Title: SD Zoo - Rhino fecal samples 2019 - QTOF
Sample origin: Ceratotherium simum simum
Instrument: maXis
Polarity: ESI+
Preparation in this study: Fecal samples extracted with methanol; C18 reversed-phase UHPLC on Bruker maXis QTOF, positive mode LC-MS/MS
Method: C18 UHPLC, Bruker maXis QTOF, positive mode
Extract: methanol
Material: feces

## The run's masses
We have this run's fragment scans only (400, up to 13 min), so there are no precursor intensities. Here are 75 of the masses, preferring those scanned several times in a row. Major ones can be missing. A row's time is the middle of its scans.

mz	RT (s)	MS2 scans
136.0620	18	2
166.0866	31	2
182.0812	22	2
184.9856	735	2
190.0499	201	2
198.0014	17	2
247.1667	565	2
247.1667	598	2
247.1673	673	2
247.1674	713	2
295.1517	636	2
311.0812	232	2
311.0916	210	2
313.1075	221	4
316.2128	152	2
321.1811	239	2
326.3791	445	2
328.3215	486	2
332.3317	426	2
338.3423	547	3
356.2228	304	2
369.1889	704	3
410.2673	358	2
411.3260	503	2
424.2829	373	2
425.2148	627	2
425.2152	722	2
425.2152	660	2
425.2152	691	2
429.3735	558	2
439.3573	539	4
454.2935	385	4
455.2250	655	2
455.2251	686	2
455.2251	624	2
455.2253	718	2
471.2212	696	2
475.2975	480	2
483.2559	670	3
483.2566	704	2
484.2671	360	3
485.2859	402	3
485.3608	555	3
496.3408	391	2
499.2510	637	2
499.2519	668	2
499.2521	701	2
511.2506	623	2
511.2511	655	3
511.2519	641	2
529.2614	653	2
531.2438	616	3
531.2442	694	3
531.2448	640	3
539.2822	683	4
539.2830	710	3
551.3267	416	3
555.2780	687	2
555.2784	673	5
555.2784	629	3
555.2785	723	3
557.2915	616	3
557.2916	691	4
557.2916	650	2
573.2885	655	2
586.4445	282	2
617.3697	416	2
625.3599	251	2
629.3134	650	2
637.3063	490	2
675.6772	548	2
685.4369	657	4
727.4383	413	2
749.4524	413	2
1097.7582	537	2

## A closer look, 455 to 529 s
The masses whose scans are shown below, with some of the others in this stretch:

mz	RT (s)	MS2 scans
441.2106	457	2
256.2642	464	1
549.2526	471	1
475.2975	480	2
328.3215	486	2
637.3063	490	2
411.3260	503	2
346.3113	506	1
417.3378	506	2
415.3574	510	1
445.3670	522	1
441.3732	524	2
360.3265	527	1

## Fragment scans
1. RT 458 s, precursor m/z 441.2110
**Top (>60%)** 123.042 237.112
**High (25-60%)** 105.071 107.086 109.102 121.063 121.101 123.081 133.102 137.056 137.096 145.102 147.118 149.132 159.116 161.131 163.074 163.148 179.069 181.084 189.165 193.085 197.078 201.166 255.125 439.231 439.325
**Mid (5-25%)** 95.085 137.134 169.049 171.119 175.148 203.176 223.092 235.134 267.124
Best ion formula, uncertain: C22H33O9+. This scan alone may not settle the call.

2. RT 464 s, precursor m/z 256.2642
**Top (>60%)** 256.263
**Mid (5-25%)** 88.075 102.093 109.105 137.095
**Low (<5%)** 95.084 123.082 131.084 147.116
The ion is C16H34NO+. This scan alone may not settle the call.

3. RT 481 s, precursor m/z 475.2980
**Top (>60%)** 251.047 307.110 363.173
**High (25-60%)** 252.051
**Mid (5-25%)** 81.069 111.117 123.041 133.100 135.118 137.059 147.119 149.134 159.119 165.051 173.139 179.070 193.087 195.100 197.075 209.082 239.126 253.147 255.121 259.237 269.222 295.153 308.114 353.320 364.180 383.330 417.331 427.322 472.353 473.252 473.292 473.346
Likely formula C28H43O4P ([M+H]+, ion C28H44O4P+). Likely class: Organic phosphoric acids and derivatives.
Structure candidates for C28H43O4P [M+H]+, most likely first:
  CC(C)(C)CC(C)(C)c1ccc(OP(=O)(O)Oc2ccc(C(C)(C)CC(C)(C)C)cc2)cc1 0.36
  bis(4-tert-butylphenyl) 2-ethylhexyl phosphate, CCCCC(CC)COP(=O)(Oc1ccc(C(C)(C)C)cc1)Oc1ccc(C(C)(C)C)cc1 0.17
  bis(2,4-ditert-butylphenyl) hydrogen phosphate, CC(C)(C)c1ccc(OP(=O)(O)Oc2ccc(C(C)(C)C)cc2C(C)(C)C)c(C(C)(C)C)c1 0.08
  bis(4-octylphenyl) hydrogen phosphate, CCCCCCCCc1ccc(OP(=O)(O)Oc2ccc(CCCCCCCC)cc2)cc1 0.04
  2-hexyldecyl diphenyl phosphate, CCCCCCCCC(CCCCCC)COP(=O)(Oc1ccccc1)Oc1ccccc1 0.04
  something else 0.31
Peak assignments:
  383.330: C27H43O+ (CHO3P lost)
  364.180: C20H29O4P+•
  363.173: C20H28O4P+
  353.320: C26H41+
  307.110: C16H20O4P+
  251.047: C12H12O4P+
  135.118: C10H15+
  111.117: C8H15+
  81.069: C6H9+

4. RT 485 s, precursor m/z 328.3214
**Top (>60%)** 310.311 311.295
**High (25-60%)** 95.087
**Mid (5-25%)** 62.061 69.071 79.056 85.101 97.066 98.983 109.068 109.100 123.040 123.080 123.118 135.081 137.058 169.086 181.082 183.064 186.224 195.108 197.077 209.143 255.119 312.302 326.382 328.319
[M+H]+ of C20H41NO2; a weak lead is NAE 18:0, CCCCCCCCCCCCCCCCCC(=O)NCCO or something close to it. Likely class: Organonitrogen compounds.
Peak assignments:
  328.319: C20H42NO2+ (precursor)
  311.295: C20H39O2+ (NH3 lost)
  310.311: C20H40NO+ (H2O lost)
  123.118: C9H15+
  123.080: C8H11O+
  97.066: C6H9O+
  85.101: C6H13+
  69.071: C5H9+

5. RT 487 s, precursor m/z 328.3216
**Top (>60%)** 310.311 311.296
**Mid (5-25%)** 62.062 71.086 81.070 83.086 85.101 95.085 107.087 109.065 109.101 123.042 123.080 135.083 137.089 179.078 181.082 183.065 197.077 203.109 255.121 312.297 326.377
NAE 18:0, CCCCCCCCCCCCCCCCCC(=O)NCCO or a close isomer (C20H41NO2, [M+H]+).
Structure candidates for C20H41NO2 [M+H]+, most likely first:
  NAE 18:0, CCCCCCCCCCCCCCCCCC(=O)NCCO 0.41
  something else 0.59
Peak assignments:
  311.296: C20H39O2+ (NH3 lost)
  310.311: C20H40NO+ (H2O lost)
  123.080: C8H11O+
  109.101: C8H13+
  109.065: C7H9O+
  107.087: C8H11+
  95.085: C7H11+
  85.101: C6H13+
  83.086: C6H11+
  81.070: C6H9+
  71.086: C5H11+

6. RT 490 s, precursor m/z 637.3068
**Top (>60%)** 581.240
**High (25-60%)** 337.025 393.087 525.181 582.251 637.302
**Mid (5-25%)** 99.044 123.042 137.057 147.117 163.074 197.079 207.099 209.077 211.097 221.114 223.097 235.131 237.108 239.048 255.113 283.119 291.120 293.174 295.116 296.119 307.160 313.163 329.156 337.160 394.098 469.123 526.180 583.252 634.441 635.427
Fragments with one fitting formula: 147.117 C11H15+, 99.044 C5H7O2+.

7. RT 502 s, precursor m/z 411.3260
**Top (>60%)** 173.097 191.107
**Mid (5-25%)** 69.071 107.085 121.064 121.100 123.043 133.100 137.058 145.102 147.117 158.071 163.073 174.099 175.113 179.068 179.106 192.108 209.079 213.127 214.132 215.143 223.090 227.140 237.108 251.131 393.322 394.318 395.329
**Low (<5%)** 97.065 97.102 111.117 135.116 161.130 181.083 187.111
Likely formula C28H42O2 ([M+H]+, ion C28H43O2+). Likely class: Steroids and steroid derivatives.
Structure candidates, most likely first:
  C=C(CCC(C)C1CCC2C3=C(CCC21C)C1(C)CCC(O)CC1=CC3=O)C(C)C as [M+H]+ (in silico) 0.13
  Ergosterol peroxide, CC(C)C(C)C=CC(C)C1CCC2C1(C)CCC1C23C=CC2(CC(O)CCC12C)OO3 as [M+H-H2O]+ 0.07
  something else 0.80
Peak assignments:
  215.143: C15H19O+
  213.127: C15H17O+
  191.107: C12H15O2+
  179.106: C11H15O2+
  175.113: C12H15O+
  173.097: C12H13O+
  147.117: C11H15+
  145.102: C11H13+
  111.117: C8H15+
  107.085: C8H11+
  97.102: C7H13+
  97.065: C6H9O+

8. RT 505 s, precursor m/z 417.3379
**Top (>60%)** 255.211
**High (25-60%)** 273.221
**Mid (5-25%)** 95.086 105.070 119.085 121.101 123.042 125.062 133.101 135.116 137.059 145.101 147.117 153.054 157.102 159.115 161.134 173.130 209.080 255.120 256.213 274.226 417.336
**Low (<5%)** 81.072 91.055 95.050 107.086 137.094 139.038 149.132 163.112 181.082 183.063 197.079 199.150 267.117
Best ion formula, uncertain: C27H45O3+. Another ion of the same compound would help confirm this.
Peak assignments:
  417.336: C27H45O3+ (precursor)
  273.221: C19H29O+
  255.211: C19H27+
  161.134: C12H17+
  157.102: C12H13+
  147.117: C11H15+
  145.101: C11H13+
  133.101: C10H13+
  121.101: C9H13+
  119.085: C9H11+
  107.086: C8H11+
  105.070: C8H9+
  95.086: C7H11+

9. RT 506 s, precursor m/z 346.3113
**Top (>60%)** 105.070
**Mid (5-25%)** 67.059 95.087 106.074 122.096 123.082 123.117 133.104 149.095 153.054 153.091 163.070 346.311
Candidate ion formulas, none certain: C23H40NO+ 0.15. Fragments with one fitting formula: 123.117 C9H15+, 105.070 C8H9+.

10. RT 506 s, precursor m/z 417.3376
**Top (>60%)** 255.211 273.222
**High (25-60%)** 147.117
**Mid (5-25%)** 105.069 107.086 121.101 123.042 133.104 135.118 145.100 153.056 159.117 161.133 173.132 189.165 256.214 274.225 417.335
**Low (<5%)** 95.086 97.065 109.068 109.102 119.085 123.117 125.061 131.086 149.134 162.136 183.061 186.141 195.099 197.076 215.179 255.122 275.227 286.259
Tentative: Tigogenin (C27H44O3, [M+H]+), CC1CCC2(OC1)OC1CC3C4CCC5CC(O)CCC5(C)C4CCC3(C)C1C2C, or a close isomer. Compound class: Prenol lipids.
Peak assignments:
  417.335: C27H45O3+ (precursor)
  273.222: C19H29O+
  255.211: C19H27+
  173.132: C13H17+
  161.133: C12H17+
  159.117: C12H15+
  149.134: C11H17+
  147.117: C11H15+
  131.086: C10H11+
  123.117: C9H15+
  121.101: C9H13+
  119.085: C9H11+
  109.102: C8H13+
  107.086: C8H11+
  105.069: C8H9+
  95.086: C7H11+

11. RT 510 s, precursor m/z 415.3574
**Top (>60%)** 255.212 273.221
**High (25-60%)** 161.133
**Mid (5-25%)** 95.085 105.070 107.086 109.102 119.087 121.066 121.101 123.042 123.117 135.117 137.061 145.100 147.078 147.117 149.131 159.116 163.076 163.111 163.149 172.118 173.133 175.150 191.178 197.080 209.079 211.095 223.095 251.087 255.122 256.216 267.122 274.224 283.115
The ion is C28H47O2+.
Structure candidates for C28H46O2 [M+H]+, most likely first:
  Cholesterol Formate, CC(C)CCCC(C)C1CCC2C3CC=C4CC(OC=O)CCC4(C)C3CCC12C 0.21
  CCC(C)CCC1=C(C)C2C(CC3C4CCC5CC(O)CCC5(C)C4CCC32C)O1 0.04
  something else 0.75
Peak assignments:
  273.221: C19H29O+
  255.212: C19H27+
  173.133: C13H17+
  163.149: C12H19+
  163.111: C11H15O+
  163.076: C10H11O2+
  161.133: C12H17+
  147.117: C11H15+
  135.117: C10H15+
  123.117: C9H15+
  121.101: C9H13+
  119.087: C9H11+
  109.102: C8H13+
  107.086: C8H11+
  105.070: C8H9+
  95.085: C7H11+

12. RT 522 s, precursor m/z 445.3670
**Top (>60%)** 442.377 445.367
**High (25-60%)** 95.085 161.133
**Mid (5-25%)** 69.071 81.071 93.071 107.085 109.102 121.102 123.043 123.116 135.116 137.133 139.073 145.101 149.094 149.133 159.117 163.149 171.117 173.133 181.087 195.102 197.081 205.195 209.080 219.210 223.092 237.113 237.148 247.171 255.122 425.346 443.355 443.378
Best ion formula, uncertain: C29H49O3+.

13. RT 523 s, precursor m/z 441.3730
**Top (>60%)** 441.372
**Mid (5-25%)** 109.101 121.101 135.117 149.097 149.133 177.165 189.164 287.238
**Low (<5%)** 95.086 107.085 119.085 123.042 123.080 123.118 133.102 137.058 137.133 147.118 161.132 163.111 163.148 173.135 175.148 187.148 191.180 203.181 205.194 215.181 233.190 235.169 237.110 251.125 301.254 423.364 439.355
Formula C30H48O2, ion [M+H]+. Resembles 11-oxo-alpha-amyrin (CC1CCC2(C)CCC3(C)C(=CC(=O)C4C5(C)CCC(O)C(C)(C)C5CCC43C)C2C1C) but not peak for peak; possibly an isomer.
Peak assignments:
  441.372: C30H49O2+ (precursor)
  423.364: C30H47O+ (H2O lost)
  287.238: C20H31O+
  235.169: C15H23O2+
  233.190: C16H25O+
  215.181: C16H23+
  191.180: C14H23+
  189.164: C14H21+
  187.148: C14H19+
  177.165: C13H21+
  175.148: C13H19+
  163.148: C12H19+
  161.132: C12H17+
  149.133: C11H17+
  149.097: C10H13O+
  137.133: C10H17+
  135.117: C10H15+
  133.102: C10H13+
  123.118: C9H15+
  121.101: C9H13+
  119.085: C9H11+
  109.101: C8H13+
  107.085: C8H11+
  95.086: C7H11+

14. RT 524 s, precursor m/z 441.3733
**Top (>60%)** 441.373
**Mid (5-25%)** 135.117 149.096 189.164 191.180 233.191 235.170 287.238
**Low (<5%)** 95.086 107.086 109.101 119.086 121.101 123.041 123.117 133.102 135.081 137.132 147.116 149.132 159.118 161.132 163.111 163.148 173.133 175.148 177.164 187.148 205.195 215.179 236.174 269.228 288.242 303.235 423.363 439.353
Tentative: 11-oxo-alpha-amyrin (C30H48O2, [M+H]+), CC1CCC2(C)CCC3(C)C(=CC(=O)C4C5(C)CCC(O)C(C)(C)C5CCC43C)C2C1C, or a close isomer. Compound class: Prenol lipids.
Peak assignments:
  441.373: C30H49O2+ (precursor)
  423.363: C30H47O+ (H2O lost)
  287.238: C20H31O+
  269.228: C20H29+
  235.170: C15H23O2+
  233.191: C16H25O+
  191.180: C14H23+
  189.164: C14H21+
  187.148: C14H19+
  177.164: C13H21+
  175.148: C13H19+
  163.148: C12H19+
  161.132: C12H17+
  149.132: C11H17+
  149.096: C10H13O+
  137.132: C10H17+
  135.117: C10H15+
  135.081: C9H11O+
  133.102: C10H13+
  123.117: C9H15+
  121.101: C9H13+
  119.086: C9H11+
  109.101: C8H13+
  107.086: C8H11+
  95.086: C7H11+

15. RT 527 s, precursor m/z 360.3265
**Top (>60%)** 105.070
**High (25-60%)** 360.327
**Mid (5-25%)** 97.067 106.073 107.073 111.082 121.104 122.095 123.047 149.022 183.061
The ion is C24H42NO+. This scan alone may not settle the call.
Peak assignments:
  360.327: C24H42NO+ (precursor)
  105.070: C8H9+

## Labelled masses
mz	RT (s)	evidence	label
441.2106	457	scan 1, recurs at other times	tentatively C22H33O9+ (perhaps background, or a peak's tail)
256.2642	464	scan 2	probably C16H34NO+
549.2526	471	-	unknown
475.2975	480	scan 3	probably C28H43O4P [M+H]+
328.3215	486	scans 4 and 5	NAE 18:0 or an isomer, C20H41NO2 [M+H]+
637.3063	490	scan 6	unknown
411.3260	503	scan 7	probably C28H42O2 [M+H]+
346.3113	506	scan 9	unknown
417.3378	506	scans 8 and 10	tentatively Tigogenin or an isomer, C27H44O3 [M+H]+
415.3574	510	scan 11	C28H47O2+
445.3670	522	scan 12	tentatively C29H49O3+
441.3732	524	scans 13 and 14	tentatively 11-oxo-alpha-amyrin or an isomer, C30H48O2 [M+H]+
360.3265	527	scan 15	probably C24H42NO+